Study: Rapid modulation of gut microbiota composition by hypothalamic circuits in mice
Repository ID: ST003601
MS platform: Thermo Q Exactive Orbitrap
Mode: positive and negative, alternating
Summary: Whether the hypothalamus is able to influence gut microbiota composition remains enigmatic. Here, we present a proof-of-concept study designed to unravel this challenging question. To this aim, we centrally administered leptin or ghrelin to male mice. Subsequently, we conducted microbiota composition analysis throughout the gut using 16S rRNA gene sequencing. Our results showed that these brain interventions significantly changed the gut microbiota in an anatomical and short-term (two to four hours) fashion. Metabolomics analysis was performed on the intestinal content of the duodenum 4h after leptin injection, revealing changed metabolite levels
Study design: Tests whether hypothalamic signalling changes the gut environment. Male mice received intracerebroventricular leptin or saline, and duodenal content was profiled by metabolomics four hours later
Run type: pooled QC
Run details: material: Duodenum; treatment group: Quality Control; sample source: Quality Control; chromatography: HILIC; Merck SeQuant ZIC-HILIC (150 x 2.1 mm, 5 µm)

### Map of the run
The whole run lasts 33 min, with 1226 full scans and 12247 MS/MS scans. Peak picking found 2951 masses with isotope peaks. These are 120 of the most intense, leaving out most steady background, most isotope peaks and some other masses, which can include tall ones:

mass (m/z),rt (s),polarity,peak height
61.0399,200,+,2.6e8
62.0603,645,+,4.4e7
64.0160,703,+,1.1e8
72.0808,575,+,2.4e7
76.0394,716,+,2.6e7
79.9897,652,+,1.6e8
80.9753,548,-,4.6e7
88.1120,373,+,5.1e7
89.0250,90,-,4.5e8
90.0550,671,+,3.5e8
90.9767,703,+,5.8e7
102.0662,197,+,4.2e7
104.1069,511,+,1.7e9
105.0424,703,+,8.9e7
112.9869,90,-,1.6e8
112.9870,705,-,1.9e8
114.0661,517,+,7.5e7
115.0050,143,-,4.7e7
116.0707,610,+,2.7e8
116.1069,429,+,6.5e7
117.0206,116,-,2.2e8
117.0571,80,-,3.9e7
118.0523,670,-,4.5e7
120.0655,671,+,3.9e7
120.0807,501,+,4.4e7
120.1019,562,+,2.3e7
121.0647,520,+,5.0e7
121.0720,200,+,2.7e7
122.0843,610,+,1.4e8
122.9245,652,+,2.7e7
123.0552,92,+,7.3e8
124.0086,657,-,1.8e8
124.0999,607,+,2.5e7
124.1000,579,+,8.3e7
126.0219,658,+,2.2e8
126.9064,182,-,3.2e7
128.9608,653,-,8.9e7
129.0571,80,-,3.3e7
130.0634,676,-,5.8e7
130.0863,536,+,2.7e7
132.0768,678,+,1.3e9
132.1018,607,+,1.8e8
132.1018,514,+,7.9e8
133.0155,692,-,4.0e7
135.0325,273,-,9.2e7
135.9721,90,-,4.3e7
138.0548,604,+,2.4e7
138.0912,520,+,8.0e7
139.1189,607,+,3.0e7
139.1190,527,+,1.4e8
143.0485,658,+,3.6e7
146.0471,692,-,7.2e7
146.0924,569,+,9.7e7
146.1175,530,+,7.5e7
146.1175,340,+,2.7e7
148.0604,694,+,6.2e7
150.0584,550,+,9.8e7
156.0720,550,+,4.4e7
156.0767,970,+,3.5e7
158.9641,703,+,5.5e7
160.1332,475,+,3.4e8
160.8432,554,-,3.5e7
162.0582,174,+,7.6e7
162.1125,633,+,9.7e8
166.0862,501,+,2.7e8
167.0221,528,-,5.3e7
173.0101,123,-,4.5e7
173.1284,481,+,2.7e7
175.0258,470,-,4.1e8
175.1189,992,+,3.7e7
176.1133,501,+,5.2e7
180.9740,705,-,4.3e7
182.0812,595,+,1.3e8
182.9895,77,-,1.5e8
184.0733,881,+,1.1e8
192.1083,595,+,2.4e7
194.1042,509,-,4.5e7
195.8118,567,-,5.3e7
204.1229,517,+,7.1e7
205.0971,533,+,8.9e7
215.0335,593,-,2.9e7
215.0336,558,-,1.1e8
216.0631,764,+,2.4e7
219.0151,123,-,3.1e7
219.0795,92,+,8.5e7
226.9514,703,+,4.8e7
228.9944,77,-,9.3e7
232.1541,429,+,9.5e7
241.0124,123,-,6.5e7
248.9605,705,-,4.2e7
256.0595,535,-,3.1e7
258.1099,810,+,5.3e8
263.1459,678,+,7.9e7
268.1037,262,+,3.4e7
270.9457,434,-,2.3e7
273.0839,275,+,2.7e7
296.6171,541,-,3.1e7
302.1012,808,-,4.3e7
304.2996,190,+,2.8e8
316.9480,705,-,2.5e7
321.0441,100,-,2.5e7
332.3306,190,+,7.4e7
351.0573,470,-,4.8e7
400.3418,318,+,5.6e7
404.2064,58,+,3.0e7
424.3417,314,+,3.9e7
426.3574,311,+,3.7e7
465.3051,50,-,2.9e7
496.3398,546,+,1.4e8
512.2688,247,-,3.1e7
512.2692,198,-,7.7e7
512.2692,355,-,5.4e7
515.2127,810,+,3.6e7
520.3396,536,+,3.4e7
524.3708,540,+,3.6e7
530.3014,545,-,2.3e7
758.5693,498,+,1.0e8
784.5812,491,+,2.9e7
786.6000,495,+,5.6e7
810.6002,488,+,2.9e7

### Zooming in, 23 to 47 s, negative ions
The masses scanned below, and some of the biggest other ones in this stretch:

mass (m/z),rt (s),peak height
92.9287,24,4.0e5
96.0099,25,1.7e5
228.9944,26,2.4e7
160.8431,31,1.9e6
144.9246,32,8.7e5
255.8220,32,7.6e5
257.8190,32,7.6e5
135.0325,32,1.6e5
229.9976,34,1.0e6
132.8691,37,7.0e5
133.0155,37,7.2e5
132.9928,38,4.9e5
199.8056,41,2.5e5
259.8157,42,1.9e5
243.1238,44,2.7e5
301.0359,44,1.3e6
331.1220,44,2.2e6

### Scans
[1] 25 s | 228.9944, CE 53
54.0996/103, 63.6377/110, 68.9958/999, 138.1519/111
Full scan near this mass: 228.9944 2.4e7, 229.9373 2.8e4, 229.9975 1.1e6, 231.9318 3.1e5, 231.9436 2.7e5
Ion formula C4H3F6O4-; adduct and structure open. (p = 0.97) Likely class: Organooxygen compounds. A better scan would help confirm this.

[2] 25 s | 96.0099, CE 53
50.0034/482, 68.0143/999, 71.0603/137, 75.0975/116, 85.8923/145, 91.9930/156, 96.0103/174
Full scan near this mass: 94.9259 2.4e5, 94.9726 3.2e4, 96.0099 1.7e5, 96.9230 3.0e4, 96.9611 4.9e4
Mass differences fit CO to 68.0143, CH2O2 to 50.0034. By mass alone: 68.0143 C3H2NO-.

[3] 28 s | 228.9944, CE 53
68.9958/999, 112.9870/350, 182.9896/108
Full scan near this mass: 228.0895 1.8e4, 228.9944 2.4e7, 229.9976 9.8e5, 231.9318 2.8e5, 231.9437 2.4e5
Peaks explained: 182.9896 C3HF6O2-, 68.9958 CF3-. Ion formula C4H3F6O4-; adduct and structure open. (p = 0.99) Likely class: Organooxygen compounds.

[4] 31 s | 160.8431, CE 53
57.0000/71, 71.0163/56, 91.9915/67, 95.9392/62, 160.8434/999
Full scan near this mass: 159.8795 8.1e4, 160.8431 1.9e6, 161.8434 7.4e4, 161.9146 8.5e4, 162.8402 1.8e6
Likely inorganic or metal-containing ion. A better scan would help confirm this. (p = 0.78)

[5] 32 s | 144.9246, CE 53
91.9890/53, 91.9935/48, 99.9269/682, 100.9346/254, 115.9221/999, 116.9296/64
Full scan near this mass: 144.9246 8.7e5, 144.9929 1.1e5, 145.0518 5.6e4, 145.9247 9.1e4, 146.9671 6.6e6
Likely inorganic or metal-containing ion. (p = 0.80)

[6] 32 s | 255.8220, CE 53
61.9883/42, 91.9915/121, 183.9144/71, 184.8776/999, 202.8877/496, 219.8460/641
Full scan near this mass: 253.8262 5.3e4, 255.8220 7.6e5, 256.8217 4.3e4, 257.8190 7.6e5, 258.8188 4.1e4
Likely inorganic or metal-containing ion. (p = 0.80)

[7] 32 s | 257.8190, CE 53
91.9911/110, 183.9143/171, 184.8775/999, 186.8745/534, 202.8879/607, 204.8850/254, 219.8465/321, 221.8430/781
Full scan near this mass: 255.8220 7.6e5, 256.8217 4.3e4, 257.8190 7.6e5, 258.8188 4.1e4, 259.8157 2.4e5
Likely inorganic or metal-containing ion. (p = 0.80)

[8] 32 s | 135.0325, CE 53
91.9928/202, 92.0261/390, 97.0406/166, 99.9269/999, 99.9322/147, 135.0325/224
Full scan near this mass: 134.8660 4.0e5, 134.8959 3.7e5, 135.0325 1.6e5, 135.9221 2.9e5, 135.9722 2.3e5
Mass differences fit HNCO to 92.0261. The spectrum may be mixed.

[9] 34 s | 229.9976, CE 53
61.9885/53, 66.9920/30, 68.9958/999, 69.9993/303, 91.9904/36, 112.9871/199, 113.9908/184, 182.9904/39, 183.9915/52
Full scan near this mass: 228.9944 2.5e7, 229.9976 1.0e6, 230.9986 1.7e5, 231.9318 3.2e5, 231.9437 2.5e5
Ion formula probably C4H3F6O4-. The selected precursor is its M+1 isotope peak. (p = 0.70)

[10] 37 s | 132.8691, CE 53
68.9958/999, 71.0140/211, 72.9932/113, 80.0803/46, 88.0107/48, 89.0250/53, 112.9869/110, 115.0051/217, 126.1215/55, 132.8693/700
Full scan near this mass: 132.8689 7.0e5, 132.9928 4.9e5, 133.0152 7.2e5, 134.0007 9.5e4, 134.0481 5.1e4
No confident match or formula. The spectrum may be mixed.

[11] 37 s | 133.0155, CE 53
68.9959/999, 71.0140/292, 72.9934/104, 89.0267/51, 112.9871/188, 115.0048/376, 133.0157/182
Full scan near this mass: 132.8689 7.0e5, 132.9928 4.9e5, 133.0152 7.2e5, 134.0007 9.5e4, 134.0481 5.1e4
Ion formula probably C5HN4O-. A better scan would help confirm this. The spectrum may be mixed.

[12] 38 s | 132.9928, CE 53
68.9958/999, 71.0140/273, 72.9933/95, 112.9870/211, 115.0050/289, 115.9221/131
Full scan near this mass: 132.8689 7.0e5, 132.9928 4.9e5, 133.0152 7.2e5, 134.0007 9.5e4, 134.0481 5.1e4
By mass alone: 71.0140 C3H3O2-. The spectrum may be mixed.

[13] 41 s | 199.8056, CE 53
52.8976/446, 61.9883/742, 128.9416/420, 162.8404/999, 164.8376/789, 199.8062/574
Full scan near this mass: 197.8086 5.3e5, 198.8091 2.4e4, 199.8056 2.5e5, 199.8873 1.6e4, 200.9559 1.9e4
Likely inorganic or metal-containing ion. (p = 0.65)

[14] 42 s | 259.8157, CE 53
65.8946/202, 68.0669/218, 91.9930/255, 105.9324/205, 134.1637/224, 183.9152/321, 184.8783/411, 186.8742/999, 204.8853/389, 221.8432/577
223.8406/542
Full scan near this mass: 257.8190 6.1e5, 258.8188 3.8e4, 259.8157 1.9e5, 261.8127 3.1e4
Likely inorganic or metal-containing ion. (p = 0.80)

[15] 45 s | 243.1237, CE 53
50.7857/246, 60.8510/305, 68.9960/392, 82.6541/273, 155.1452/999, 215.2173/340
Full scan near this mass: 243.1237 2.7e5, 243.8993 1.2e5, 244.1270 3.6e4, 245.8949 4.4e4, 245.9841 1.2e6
Ion formula probably C12H19O5-. Much of the strong signal is not assigned to this ion.

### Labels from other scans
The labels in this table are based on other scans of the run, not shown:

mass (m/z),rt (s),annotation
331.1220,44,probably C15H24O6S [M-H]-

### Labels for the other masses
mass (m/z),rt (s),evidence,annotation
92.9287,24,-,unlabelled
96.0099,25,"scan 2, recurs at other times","unlabelled (perhaps background, or a peak's tail)"
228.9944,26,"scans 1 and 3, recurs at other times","probably C4H3F6O4- (perhaps background, or a peak's tail)"
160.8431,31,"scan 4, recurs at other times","probably an inorganic or metal-containing ion (perhaps background, or a peak's tail)"
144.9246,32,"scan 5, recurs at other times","probably an inorganic or metal-containing ion (perhaps background, or a peak's tail)"
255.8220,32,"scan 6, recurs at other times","probably an inorganic or metal-containing ion (perhaps background, or a peak's tail)"
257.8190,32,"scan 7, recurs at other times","probably an inorganic or metal-containing ion (perhaps background, or a peak's tail)"
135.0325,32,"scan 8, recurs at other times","unlabelled (perhaps background, or a peak's tail)"
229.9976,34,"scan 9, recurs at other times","perhaps an isotope peak of C4H3F6O4- (perhaps background, or a peak's tail)"
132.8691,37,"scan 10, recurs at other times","unlabelled (perhaps background, or a peak's tail)"
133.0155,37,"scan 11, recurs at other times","tentatively C5HN4O- (the spectrum may be mixed) (perhaps background, or a peak's tail)"
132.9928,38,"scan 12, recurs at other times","unlabelled (perhaps background, or a peak's tail)"
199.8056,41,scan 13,probably an inorganic or metal-containing ion
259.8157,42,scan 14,probably an inorganic or metal-containing ion
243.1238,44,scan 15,tentatively C12H19O5- (the spectrum may be mixed)
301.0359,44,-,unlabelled